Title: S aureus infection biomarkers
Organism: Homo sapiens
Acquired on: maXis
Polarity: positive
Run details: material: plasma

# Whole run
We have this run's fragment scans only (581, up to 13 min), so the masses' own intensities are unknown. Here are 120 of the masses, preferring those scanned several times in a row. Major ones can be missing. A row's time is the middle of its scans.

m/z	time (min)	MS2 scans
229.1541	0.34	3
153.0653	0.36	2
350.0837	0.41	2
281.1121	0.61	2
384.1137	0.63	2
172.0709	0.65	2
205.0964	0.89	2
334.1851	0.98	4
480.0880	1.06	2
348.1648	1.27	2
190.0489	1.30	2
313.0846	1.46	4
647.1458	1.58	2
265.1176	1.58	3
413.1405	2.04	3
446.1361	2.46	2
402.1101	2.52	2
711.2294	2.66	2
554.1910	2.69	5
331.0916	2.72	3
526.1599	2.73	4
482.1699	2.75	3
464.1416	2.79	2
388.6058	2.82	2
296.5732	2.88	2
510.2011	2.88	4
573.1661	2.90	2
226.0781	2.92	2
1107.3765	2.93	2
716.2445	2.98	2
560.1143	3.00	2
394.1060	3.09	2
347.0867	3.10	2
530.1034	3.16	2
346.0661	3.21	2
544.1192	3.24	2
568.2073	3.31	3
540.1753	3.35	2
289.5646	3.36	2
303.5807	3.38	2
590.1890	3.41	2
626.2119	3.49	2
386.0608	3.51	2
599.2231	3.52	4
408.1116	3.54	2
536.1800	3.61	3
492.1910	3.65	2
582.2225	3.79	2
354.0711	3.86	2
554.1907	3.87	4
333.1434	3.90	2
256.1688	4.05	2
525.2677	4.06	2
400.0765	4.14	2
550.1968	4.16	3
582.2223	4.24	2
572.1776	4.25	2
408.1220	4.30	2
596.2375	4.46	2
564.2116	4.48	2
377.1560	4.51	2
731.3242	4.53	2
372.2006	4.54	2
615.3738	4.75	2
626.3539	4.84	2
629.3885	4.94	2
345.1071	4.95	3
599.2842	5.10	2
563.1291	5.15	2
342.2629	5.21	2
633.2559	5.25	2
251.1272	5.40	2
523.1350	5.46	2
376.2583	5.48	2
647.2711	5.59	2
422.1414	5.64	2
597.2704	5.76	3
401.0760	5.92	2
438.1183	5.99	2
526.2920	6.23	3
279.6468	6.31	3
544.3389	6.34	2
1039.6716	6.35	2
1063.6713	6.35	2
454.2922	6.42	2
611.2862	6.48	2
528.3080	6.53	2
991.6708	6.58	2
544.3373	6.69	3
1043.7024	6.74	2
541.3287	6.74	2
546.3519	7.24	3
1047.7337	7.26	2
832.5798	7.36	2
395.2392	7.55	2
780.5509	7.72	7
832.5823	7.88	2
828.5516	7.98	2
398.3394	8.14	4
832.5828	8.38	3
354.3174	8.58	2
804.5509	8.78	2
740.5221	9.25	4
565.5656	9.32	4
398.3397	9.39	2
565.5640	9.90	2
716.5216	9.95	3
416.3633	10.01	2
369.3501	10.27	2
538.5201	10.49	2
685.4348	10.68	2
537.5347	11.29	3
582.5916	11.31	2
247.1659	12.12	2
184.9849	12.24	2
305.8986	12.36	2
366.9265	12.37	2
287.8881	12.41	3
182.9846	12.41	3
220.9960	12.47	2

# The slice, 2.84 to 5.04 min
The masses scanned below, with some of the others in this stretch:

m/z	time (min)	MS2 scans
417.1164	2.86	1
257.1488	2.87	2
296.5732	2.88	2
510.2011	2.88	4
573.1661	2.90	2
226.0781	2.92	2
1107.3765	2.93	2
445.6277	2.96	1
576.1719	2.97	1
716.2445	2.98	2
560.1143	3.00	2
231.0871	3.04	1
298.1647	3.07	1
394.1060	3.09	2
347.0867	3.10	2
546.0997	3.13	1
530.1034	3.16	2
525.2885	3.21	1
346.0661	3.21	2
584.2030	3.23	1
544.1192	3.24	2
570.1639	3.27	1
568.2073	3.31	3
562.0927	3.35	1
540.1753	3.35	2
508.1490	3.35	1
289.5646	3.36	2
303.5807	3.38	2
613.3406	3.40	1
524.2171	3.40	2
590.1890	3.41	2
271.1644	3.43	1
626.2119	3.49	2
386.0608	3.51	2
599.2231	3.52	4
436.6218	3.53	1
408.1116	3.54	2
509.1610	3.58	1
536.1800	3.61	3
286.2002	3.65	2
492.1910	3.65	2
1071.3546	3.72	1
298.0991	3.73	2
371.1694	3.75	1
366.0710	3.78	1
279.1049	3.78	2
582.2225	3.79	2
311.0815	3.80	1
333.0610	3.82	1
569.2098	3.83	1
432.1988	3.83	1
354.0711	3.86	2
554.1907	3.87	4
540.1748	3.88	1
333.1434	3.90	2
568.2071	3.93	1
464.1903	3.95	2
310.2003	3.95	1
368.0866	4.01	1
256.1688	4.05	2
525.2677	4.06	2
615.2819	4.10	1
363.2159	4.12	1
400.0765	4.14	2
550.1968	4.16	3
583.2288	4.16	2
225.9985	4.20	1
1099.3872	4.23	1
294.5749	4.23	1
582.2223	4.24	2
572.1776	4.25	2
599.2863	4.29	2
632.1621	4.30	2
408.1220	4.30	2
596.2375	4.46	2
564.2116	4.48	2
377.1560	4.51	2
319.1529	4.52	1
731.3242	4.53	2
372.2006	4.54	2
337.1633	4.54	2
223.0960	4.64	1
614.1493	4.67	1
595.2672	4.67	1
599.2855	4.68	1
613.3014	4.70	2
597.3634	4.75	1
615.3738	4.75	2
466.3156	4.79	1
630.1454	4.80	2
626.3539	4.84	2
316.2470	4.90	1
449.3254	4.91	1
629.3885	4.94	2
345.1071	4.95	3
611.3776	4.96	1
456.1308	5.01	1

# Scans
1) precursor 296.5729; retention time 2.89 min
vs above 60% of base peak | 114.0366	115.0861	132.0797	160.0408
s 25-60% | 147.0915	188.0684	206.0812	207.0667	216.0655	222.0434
Unassigned.

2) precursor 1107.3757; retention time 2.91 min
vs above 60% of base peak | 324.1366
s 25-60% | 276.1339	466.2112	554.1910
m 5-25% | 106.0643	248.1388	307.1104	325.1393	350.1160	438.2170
Fragments with one fitting formula: 106.0643 C7H8N+.

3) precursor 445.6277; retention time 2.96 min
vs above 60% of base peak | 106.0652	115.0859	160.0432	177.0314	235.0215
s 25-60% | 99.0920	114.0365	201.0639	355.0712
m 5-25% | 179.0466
Fragments with one fitting formula: 115.0859 C5H11N2O+, 106.0652 C7H8N+, 99.0920 C5H11N2+.

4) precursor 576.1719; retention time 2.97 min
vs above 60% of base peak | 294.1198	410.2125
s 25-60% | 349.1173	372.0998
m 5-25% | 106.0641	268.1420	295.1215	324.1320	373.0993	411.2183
Fragments with one fitting formula: 106.0641 C7H8N+.

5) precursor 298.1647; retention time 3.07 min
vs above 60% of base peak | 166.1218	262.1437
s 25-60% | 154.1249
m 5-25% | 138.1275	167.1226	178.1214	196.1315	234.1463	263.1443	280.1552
Composition C15H24NO5+; not identified further.
Peak assignments: 138.1275: C9H16N+ | 166.1218: C10H16NO+ | 178.1214: C11H16NO+ | 196.1315: C11H18NO2+ | 234.1463: C14H20NO2+ | 262.1437: C15H20NO3+

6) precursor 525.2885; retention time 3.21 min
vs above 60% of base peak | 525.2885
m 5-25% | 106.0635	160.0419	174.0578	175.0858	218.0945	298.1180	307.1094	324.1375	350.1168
Tentative composition C22H46NaO12+. This ion alone may not settle the call.

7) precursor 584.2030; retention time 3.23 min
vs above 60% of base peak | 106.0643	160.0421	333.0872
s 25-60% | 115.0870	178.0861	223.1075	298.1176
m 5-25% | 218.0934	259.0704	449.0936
Fragments with one fitting formula: 106.0643 C7H8N+.

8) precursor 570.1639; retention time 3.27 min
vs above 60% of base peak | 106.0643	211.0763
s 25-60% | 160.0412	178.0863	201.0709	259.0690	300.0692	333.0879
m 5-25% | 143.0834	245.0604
Fragments with one fitting formula: 106.0643 C7H8N+.

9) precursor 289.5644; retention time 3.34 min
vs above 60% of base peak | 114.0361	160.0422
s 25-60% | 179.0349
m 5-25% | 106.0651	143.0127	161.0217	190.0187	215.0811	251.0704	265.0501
No annotation.

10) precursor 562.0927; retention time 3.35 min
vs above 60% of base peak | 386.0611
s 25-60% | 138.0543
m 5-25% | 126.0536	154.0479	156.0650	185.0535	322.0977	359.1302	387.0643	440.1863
Losses from the precursor: C6H8O6 to 386.0611. Fragments with one fitting formula: 156.0650 C7H10NO3+.

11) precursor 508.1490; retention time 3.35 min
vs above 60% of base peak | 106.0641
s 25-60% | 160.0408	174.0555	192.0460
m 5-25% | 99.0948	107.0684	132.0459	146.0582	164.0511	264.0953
Ion C21H26N5O8S+, likely [M+H]+ of C21H25N5O8S; structure open. Likely class: Peptidomimetics.
Structure candidates for C21H25N5O8S [M+H]+, most likely first: CC1(C)SC2C(NC(=O)C(NC(=O)NCCNC(=O)C(=O)O)c3ccccc3)C(=O)N2C1C(=O)O (in silico) (12%) | something else (88%)
Peak assignments: 106.0641: C7H8N+ | 146.0582: C7H6N4+• | 164.0511: C9H10NS+ | 192.0460: C10H10NOS+

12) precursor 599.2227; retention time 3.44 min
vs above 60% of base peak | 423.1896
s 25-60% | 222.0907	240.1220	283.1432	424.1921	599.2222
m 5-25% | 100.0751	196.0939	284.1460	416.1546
Ion C30H35N2O11+, likely [M+H]+ of C30H34N2O11; structure open.
Structure candidates for C30H34N2O11 [M+H]+, most likely first: COc1cc(OC2OC(C(=O)O)C(O)C(O)C2O)ccc1OCCNCC(O)COc1cccc2[nH]c3ccccc3c12 (in silico) (5%) | COc1ccc(OC2OC(C(=O)O)C(O)C(O)C2O)cc1OCCNCC(O)COc1cccc2[nH]c3ccccc3c12 (in silico) (3%) | COc1ccc(O)cc1OCCNCC(COc1cccc2[nH]c3ccccc3c12)OC1OC(C(=O)O)C(O)C(O)C1O (in silico) (3%) | something else (89%)
Peak assignments: 100.0751: C5H10NO+ | 222.0907: C15H12NO+ | 240.1220: C12H18NO4+ | 283.1432: C17H19N2O2+ | 416.1546: C18H26NO10+ | 423.1896: C24H27N2O5+ | 599.2222: C30H35N2O11+ precursor

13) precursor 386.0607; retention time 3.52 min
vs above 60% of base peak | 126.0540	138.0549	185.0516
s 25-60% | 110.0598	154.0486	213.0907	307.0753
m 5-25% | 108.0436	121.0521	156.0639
Ion C15H14F2N3O5S+, likely [M+H]+ of C15H13F2N3O5S; structure open. Likely class: Benzimidazoles.
Structure candidates for C15H13F2N3O5S [M+H]+, most likely first: COc1c(CS(=O)(=O)c2nc3ccc(OC(F)F)cc3[nH]2)[nH]ccc1=O (in silico) (18%) | something else (82%)
Peak assignments: 108.0436: C6H6NO+ | 126.0540: C6H8NO2+ | 185.0516: C8H7F2N2O+

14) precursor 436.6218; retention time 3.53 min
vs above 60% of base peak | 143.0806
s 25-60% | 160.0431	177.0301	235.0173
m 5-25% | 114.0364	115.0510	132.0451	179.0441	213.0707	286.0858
Fragments with one fitting formula: 143.0806 C6H11N2O2+.

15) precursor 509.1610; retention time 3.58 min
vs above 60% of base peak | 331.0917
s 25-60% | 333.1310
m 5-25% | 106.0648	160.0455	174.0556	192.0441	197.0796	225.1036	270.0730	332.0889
Fragments with one fitting formula: 106.0648 C7H8N+.

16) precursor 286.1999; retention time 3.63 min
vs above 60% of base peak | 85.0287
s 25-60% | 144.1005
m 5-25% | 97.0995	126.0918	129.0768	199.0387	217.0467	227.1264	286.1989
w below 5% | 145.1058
Fragments are those of a acylcarnitine. Mass fits CAR 8:1, C15H27NO4, as [M+H]+.
Peak assignments: 85.0287: C4H5O2+ | 144.1005: C7H14NO2+ | 227.1264: C12H19O4+ | 286.1989: C15H28NO4+ precursor

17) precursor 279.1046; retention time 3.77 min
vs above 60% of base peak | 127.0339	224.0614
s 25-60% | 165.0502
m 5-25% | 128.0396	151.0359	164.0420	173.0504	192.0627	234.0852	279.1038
Ion C13H13F2N4O+, likely [M+H]+ of C13H12F2N4O; structure open. Likely class: Benzene and substituted derivatives.
Structure candidates for C13H12F2N4O [M+H]+, most likely first: CC(C#N)C(O)(Cn1cncn1)c1ccc(F)cc1F (45%) | CC(C#N)C(O)(Cn1cncn1)c1cc(F)ccc1F (26%) | something else (29%)
Peak assignments: 127.0339: C7H5F2+ | 164.0420: C10H6F2+• | 165.0502: C10H7F2+ | 224.0614: C10H8F2N3O+ | 279.1038: C13H13F2N4O+ precursor

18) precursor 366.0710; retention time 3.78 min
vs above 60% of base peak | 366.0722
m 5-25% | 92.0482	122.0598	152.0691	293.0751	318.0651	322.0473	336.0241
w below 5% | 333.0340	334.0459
Composition C16H14F2N3O3S+; not identified further. Likely class: Benzimidazoles.
Peak assignments: 92.0482: C6H6N+ | 152.0691: C8H10NO2+ | 293.0751: C14H14FN2O2S+ | 318.0651: C15H10F2N3O3+ | 334.0459: C15H10F2N3O2S+ | 336.0241: C14H8F2N3O3S+ | 366.0722: C16H14F2N3O3S+ precursor

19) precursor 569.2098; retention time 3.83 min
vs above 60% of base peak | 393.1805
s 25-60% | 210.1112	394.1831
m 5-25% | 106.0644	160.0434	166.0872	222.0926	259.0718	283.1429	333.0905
Ion C29H33N2O10+, likely [M+H]+ of C29H32N2O10; structure open.
Structure candidates for C29H32N2O10 [M+H]+, most likely first: O=C(O)C1OC(Oc2ccccc2OCCNCC(O)COc2cccc3[nH]c4ccccc4c23)C(O)C(O)C1O (31%) | O=C(O)C1OC(OC(CNCCOc2ccccc2O)COc2cccc3[nH]c4ccccc4c23)C(O)C(O)C1O (in silico) (4%) | O=C(O)C1OC(n2c3ccccc3c3c(OCC(O)CNCCOc4ccccc4O)cccc32)C(O)C(O)C1O (in silico) (3%) | something else (62%)
Peak assignments: 106.0644: C7H8N+ | 210.1112: C11H16NO3+ | 283.1429: C17H19N2O2+ | 333.0905: C12H17N2O9+ | 393.1805: C23H25N2O4+

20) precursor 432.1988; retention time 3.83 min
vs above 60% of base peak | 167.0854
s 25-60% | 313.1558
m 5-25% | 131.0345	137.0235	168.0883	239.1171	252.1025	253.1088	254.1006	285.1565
Tentative composition C23H30NO7+. This scan alone may not settle the call.
Peak assignments: 137.0235: C7H5O3+ | 167.0854: C13H11+ | 253.1088: C16H15NO2+• | 254.1006: C12H16NO5+

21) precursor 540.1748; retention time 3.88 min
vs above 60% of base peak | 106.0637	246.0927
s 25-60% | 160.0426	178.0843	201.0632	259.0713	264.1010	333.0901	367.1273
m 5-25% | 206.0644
Fragments with one fitting formula: 106.0637 C7H8N+.

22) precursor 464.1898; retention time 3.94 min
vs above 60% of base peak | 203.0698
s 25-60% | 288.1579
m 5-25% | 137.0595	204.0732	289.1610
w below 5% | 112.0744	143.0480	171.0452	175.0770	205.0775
Ion C23H30NO9+, likely [M+H]+ of C23H29NO9; structure open. Likely class: Organooxygen compounds.
Structure candidates for C23H29NO9 [M+H]+, most likely first: COc1cc(C=CC=CC(=O)N2CCCCC2)ccc1OC1OC(C(=O)O)C(O)C(O)C1O (in silico) (21%) | COc1ccc(C=CC=CC(=O)N2CCCCC2)cc1OC1OC(C(=O)O)C(O)C(O)C1O (in silico) (3%) | something else (76%)
Peak assignments: 137.0595: C8H9O2+ | 203.0698: C12H11O3+ | 288.1579: C17H22NO3+

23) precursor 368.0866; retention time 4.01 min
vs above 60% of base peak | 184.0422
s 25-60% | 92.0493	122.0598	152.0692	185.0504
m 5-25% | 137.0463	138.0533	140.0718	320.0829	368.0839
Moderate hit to Pantoprazole sulfide, COc1ccnc(CSc2nc3cc(OC(F)F)ccc3[nH]2)c1OC; C16H15F2N3O3S as [M+H]+. The formula is firmer than the structure.
Peak assignments: 138.0533: C7H8NO2+ | 152.0692: C8H10NO2+ | 320.0829: C15H12F2N3O3+ | 368.0839: C16H16F2N3O3S+ precursor

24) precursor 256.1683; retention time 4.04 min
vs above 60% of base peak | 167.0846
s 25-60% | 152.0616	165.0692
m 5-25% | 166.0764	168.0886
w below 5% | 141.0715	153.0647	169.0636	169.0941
Composition C17H22NO+; not identified further.
Peak assignments: 152.0616: C12H8+• | 166.0764: C13H10+• | 167.0846: C13H11+

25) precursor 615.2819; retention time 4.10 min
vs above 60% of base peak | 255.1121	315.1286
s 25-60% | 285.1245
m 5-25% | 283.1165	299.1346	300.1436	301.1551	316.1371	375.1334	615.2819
Ion C34H39N4O7+, likely [M+H]+ of C34H38N4O7; structure open.
Peak assignments: 255.1121: C15H15N2O2+ | 300.1436: C14H22NO6+ | 301.1551: C20H19N3+• | 315.1286: C12H19N4O6+ | 316.1371: C14H22NO7+ | 375.1334: C22H19N2O4+ | 615.2819: C34H39N4O7+ precursor

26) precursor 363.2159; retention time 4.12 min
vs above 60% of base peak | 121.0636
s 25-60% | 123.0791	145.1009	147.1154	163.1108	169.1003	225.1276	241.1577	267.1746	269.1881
Level 2: Hydrocortisone | C21H30O5 | [M+H]+ | CC12CCC(=O)C=C1CCC1C2C(O)CC2(C)C1CCC2(O)C(=O)CO.
Peak assignments: 121.0636: C8H9O+ | 123.0791: C8H11O+ | 145.1009: C11H13+ | 147.1154: C11H15+ | 163.1108: C11H15O+ | 169.1003: C13H13+ | 241.1577: C17H21O+ | 267.1746: C19H23O+ | 269.1881: C19H25O+

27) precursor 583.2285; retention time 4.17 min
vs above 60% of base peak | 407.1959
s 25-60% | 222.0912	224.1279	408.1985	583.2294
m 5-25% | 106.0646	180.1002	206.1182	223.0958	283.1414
Ion C30H35N2O10+, likely [M+H]+ of C30H34N2O10; structure open.
Peak assignments: 106.0646: C7H8N+ | 180.1002: C10H14NO2+ | 222.0912: C15H12NO+ | 224.1279: C12H18NO3+ | 283.1414: C17H19N2O2+ | 407.1959: C24H27N2O4+ | 583.2294: C30H35N2O10+ precursor

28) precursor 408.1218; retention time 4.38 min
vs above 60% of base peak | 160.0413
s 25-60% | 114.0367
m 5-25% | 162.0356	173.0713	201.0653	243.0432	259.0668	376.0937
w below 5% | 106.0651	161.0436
Ion C18H22N3O6S+, likely [M+H]+ of C18H21N3O6S; structure open.
Structure candidates for C18H21N3O6S [M+H]+, most likely first: COC(C(=O)NC(=O)NC1C(=O)N2C1SC(C)(C)C2C(=O)O)c1ccccc1 (in silico) (8%) | COC(=O)NC(C(=O)NC1C(=O)N2C1SC(C)(C)C2C(=O)O)c1ccccc1 (in silico) (3%) | something else (89%)
Peak assignments: 106.0651: C7H8N+ | 114.0367: C5H8NS+ | 160.0413: C6H10NO2S+ | 162.0356: C9H8NS+ | 201.0653: C11H9N2O2+ | 376.0937: C17H18N3O5S+

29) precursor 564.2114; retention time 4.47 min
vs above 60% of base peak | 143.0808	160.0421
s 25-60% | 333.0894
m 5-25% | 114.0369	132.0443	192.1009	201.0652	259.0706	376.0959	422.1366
Ion C25H34N5O8S+, likely [M+H]+ of C25H33N5O8S; structure open.
Structure candidates for C25H33N5O8S [M+H]+, most likely first: CCOC(=O)C(NC(=O)C(NC(=O)N1CCN(CC)C(=O)C1=O)c1ccccc1)C1NC(C(=O)O)C(C)(C)S1 (in silico) (22%) | something else (78%)
Peak assignments: 114.0369: C5H8NS+ | 132.0443: C8H6NO+ | 143.0808: C6H11N2O2+ | 160.0421: C6H10NO2S+ | 192.1009: C11H14NO2+ | 333.0894: C16H17N2O4S+ | 422.1366: C19H24N3O6S+

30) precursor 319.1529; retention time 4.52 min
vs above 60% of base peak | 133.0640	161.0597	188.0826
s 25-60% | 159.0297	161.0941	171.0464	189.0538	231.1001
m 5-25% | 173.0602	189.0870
Ion C18H23O5+, likely [M+H]+ of C18H22O5; structure open.
Peak assignments: 133.0640: C9H9O+ | 161.0597: C10H9O2+ | 188.0826: C12H12O2+• | 189.0538: C11H9O3+ | 231.1001: C14H15O3+

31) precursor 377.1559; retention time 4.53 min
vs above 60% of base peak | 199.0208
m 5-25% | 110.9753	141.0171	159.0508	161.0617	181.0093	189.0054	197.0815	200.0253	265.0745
Ion C18H26NaO7+, likely [M+Na]+ of C18H26O7; structure open.
Structure candidates for C18H26O7 [M+Na]+, most likely first: Propofol .beta.-Glucuronide, CC(C)c1cccc(C(C)C)c1OC1OC(C(=O)O)C(O)C(O)C1O (34%) | something else (66%)
Peak assignments: 141.0171: C6H5O4+ | 181.0093: C6H6NaO5+ | 199.0208: C6H8NaO6+

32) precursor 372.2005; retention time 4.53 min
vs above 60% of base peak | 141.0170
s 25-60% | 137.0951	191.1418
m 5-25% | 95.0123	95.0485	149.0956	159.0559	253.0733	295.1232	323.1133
Comes out with scan 31, and the two masses fit one molecule, C18H26O7, as [M+Na]+ there and [M+NH4]+ here. The ion is then C18H30NO7+.
Structure candidates for C18H26O7 [M+NH4]+, most likely first: Propofol .beta.-Glucuronide, CC(C)c1cccc(C(C)C)c1OC1OC(C(=O)O)C(O)C(O)C1O (48%) | something else (52%)
Peak assignments: 95.0123: C5H3O2+ | 95.0485: C6H7O+ | 137.0951: C9H13O+ | 141.0170: C6H5O4+ | 149.0956: C10H13O+ | 191.1418: C13H19O+

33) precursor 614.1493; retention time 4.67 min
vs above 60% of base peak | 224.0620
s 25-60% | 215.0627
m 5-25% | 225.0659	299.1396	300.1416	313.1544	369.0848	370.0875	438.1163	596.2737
Ion C28H26F2N5O7S+, likely [M+H]+ of C28H25F2N5O7S; structure open.
Structure candidates for C28H25F2N5O7S [M+H]+, most likely first: CC(c1nc(-c2ccc(C#N)cc2)cs1)C(Cn1cncn1)(OC1OC(C(=O)O)C(O)C(O)C1O)c1ccc(F)cc1F (in silico) (12%) | CC(c1nc(-c2ccc(C#N)cc2)cs1)C(Cn1cncn1)(OC1OC(C(=O)O)C(O)C(O)C1O)c1cc(F)ccc1F (in silico) (6%) | something else (82%)

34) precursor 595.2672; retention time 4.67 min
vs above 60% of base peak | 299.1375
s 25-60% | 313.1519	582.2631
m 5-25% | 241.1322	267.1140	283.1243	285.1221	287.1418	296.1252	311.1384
Tentative composition C32H40ClN4O5+.
Peak assignments: 241.1322: C15H17N2O+ | 283.1243: C19H20Cl+ | 287.1418: C21H19O+ | 299.1375: C17H19N2O3+

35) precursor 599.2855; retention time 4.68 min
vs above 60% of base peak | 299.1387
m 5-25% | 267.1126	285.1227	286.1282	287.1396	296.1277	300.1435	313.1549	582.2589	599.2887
Ion C34H39N4O6+, likely [M+H]+ of C34H38N4O6; structure open. Likely class: Tetrapyrroles and derivatives.
Peak assignments: 267.1126: C16H15N2O2+ | 285.1227: C16H17N2O3+ | 296.1277: C18H18NO3+ | 299.1387: C17H19N2O3+ | 582.2589: C34H36N3O6+ | 599.2887: C34H39N4O6+ precursor

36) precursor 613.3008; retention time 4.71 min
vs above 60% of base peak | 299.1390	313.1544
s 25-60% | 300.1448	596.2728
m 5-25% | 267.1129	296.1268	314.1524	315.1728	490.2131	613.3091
Ion C35H41N4O6+, likely [M+H]+ of C35H40N4O6; structure open.
Structure candidates for C35H40N4O6 [M+H]+, most likely first: C=CC1=C(C)C(=Cc2[nH]c(CC3N=C(C=C4NC(=O)C(C)=C4C=C)C(C)=C3CCC(=O)OC)c(CCC(=O)OC)c2C)NC1=O (in silico) (13%) | something else (87%)
Peak assignments: 267.1129: C16H15N2O2+ | 296.1268: C18H18NO3+ | 299.1390: C17H19N2O3+ | 313.1544: C18H21N2O3+ | 314.1524: C22H20NO+ | 315.1728: C23H23O+ | 490.2131: C33H30O4+• | 596.2728: C35H38N3O6+

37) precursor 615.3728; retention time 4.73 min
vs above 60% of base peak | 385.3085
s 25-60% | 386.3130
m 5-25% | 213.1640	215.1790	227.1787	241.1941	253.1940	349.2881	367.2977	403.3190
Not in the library, but it fragments like Cholic acid glucuronide (CC(CCC(=O)O)C1CCC2C3C(O)CC4CC(OC5OC(C(=O)O)C(O)C(O)C5O)CCC4(C)C3CC(O)C12C) offset by +30.0470 = +C2H6. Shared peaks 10, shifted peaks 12. Ion C32H55O11+, neutral C32H54O11. The scaffold is a hypothesis.
Peak assignments: 215.1790: C16H23+ | 227.1787: C17H23+ | 241.1941: C18H25+ | 385.3085: C26H41O2+ | 403.3190: C26H43O3+

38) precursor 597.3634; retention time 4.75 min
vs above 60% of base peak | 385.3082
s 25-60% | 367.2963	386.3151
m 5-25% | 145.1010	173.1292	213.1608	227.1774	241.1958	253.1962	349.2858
Composition C32H53O10+; not identified further.
Peak assignments: 145.1010: C11H13+ | 227.1774: C17H23+ | 367.2963: C26H39O+ | 385.3082: C26H41O2+ | 386.3151: C26H42O2+•

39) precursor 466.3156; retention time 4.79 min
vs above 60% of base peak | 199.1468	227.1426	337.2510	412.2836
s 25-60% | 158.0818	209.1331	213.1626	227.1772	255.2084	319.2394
[M+H]+ of C26H43NO6. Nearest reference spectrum glycocholic acid, OC1CC2C(C(O)CC3CC(O)CCC32C)C2CCC(C(C)CCC(=O)NCC(=O)O)C12C; the fit is partial, so an isomer is as likely. Could also be glycohyocholic acid (CC(CCC(=O)NCC(=O)O)C1CCC2C3C(O)C(O)C4CC(O)CCC4(C)C3CCC12C). (Steroids and steroid derivatives).
Peak assignments: 199.1468: C15H19+ | 213.1626: C16H21+ | 227.1426: C16H19O+ | 227.1772: C17H23+ | 319.2394: C24H31+ | 337.2510: C24H33O+ | 412.2836: C26H38NO3+

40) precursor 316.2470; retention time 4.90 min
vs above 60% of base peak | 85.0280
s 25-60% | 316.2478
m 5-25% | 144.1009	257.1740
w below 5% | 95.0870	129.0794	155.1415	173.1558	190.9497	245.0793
Lipid: CAR 10:0 (C17H33NO4, [M+H]+).
Peak assignments: 85.0280: C4H5O2+ | 144.1009: C7H14NO2+ | 155.1415: C10H19O+ | 257.1740: C14H25O4+ | 316.2478: C17H34NO4+ precursor

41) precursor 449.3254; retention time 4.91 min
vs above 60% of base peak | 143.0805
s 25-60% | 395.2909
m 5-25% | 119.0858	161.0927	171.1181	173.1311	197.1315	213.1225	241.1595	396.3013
Tentative composition C27H45O5+. Much of the strong signal is not assigned to this ion.

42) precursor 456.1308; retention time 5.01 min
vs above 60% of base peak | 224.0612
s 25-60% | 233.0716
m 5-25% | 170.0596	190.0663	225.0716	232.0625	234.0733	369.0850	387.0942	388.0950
Ion C22H20F2N5O2S+, likely [M+H]+ of C22H19F2N5O2S; structure open. Likely class: Benzene and substituted derivatives.
Structure candidates for C22H19F2N5O2S [M+H]+, most likely first: CC(c1nc(-c2ccc(C(N)=O)cc2)cs1)C(O)(Cn1cncn1)c1ccc(F)cc1F (in silico) (17%) | CC(c1nc(-c2ccc(C(N)=O)cc2)cs1)C(O)(Cn1cncn1)c1cc(F)ccc1F (11%) | something else (72%)
Peak assignments: 233.0716: C12H10FN2O2+ | 369.0850: C20H15F2N2OS+ | 387.0942: C20H17F2N2O2S+

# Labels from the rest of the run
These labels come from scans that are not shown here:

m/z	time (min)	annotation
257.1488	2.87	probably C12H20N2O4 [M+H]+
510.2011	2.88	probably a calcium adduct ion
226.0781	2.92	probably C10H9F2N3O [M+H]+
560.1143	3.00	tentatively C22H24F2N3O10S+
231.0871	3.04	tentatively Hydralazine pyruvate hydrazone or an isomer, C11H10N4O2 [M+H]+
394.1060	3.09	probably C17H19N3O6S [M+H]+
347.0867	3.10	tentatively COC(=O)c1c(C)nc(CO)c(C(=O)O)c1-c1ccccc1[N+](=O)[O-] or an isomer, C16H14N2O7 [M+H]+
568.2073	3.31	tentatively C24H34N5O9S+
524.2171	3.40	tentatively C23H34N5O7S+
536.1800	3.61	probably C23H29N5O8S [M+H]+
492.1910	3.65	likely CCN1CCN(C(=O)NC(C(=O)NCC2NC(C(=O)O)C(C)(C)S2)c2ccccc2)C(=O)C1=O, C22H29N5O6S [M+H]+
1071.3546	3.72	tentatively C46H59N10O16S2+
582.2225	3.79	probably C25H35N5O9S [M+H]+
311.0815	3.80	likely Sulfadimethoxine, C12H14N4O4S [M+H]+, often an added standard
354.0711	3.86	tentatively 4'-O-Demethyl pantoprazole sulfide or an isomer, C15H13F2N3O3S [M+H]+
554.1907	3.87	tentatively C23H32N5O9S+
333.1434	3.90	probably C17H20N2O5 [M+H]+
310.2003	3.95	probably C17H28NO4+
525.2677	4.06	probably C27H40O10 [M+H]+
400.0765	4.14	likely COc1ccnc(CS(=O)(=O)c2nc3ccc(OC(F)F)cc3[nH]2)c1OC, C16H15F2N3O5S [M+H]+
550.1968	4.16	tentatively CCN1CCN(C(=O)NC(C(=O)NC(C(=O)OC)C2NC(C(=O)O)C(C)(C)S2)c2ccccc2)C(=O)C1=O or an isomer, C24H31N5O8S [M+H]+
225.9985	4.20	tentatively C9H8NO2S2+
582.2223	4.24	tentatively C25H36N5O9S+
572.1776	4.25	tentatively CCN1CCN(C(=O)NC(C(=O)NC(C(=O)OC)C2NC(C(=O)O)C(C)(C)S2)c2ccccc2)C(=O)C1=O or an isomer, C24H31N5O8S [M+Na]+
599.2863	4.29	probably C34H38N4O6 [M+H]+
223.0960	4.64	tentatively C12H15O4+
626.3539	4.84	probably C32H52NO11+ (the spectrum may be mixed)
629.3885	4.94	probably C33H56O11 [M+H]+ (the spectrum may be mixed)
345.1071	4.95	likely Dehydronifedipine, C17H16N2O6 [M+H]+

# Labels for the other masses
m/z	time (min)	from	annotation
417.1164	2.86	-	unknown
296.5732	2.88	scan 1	unknown
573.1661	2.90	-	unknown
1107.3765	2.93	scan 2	unknown
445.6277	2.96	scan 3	unknown
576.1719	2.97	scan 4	unknown
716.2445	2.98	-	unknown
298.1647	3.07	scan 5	C15H24NO5+
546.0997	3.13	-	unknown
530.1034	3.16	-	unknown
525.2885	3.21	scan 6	tentatively C22H46NaO12+
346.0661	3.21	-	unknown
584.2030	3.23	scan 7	unknown
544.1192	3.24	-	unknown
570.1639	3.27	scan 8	unknown
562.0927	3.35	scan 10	unknown
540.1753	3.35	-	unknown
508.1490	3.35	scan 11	probably C21H25N5O8S [M+H]+
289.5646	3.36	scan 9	unknown
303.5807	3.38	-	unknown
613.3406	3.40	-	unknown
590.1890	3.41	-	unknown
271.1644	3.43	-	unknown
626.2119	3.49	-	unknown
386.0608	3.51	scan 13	probably C15H13F2N3O5S [M+H]+
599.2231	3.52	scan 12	probably C30H34N2O11 [M+H]+
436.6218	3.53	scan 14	unknown
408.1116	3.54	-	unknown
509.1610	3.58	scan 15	unknown
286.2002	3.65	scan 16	CAR 8:1, C15H27NO4 [M+H]+
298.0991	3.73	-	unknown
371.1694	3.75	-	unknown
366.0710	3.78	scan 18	C16H14F2N3O3S+
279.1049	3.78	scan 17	probably C13H12F2N4O [M+H]+
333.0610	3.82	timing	probably [M+Na]+ of the molecule that gives 311.0815 (likely Sulfadimethoxine), often an added standard
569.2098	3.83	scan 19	probably C29H32N2O10 [M+H]+
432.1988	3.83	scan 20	tentatively C23H30NO7+
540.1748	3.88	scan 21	unknown
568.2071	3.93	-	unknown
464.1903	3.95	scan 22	probably C23H29NO9 [M+H]+
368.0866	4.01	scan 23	tentatively Pantoprazole sulfide or an isomer, C16H15F2N3O3S [M+H]+
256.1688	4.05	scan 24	C17H22NO+
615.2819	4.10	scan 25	probably C34H38N4O7 [M+H]+
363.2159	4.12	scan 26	putatively Hydrocortisone, C21H30O5 [M+H]+
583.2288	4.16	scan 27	probably C30H34N2O10 [M+H]+
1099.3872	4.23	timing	probably [2M+H]+ of the molecule that gives 550.1968 (C24H31N5O8S)
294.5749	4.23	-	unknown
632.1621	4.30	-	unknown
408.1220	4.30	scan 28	probably C18H21N3O6S [M+H]+
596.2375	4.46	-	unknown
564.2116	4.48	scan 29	probably C25H33N5O8S [M+H]+
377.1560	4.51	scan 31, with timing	probably [M+Na]+ of the molecule that gives 372.2006 (C18H26O7)
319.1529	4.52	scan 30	probably C18H22O5 [M+H]+
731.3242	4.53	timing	probably [2M+Na]+ of the molecule that gives 372.2006 (C18H26O7)
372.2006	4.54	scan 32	probably C18H26O7 [M+NH4]+
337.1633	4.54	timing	probably [M+H-H2O]+ of the molecule that gives 372.2006 (C18H26O7)
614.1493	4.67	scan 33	probably C28H25F2N5O7S [M+H]+
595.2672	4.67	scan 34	tentatively C32H40ClN4O5+
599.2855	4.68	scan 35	probably C34H38N4O6 [M+H]+
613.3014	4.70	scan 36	probably C35H40N4O6 [M+H]+
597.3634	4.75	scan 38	C32H53O10+
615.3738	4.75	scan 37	C32H55O11+
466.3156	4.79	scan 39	tentatively glycocholic acid or an isomer, C26H43NO6 [M+H]+
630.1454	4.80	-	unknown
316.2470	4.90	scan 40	CAR 10:0, C17H33NO4 [M+H]+
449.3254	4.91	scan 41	tentatively C27H45O5+ (the spectrum may be mixed)
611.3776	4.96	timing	probably [M+H-H2O]+ of the molecule that gives 629.3885 (C33H56O11)
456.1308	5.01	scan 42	probably C22H19F2N5O2S [M+H]+

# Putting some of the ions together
- At 3.80 min, 2 masses probably come from one molecule, likely Sulfadimethoxine (C12H14N4O4S), often an added standard: 311.0815 [M+H]+ and 333.0610 [M+Na]+.
- At 4.16 min, 2 masses probably come from one molecule, tentatively CCN1CCN(C(=O)NC(C(=O)NC(C(=O)OC)C2NC(C(=O)O)C(C)(C)S2)c2ccccc2)C(=O)C1=O or an isomer (C24H31N5O8S): 550.1968 [M+H]+ and 1099.3872 [2M+H]+.
- At 4.54 min, 4 masses probably come from one molecule, C18H26O7: 372.2006 [M+NH4]+, 377.1560 [M+Na]+, 337.1633 [M+H-H2O]+ and 731.3242 [2M+Na]+.
- At 4.94 min, 2 masses probably come from one molecule, C33H56O11: 629.3885 [M+H]+ and 611.3776 [M+H-H2O]+.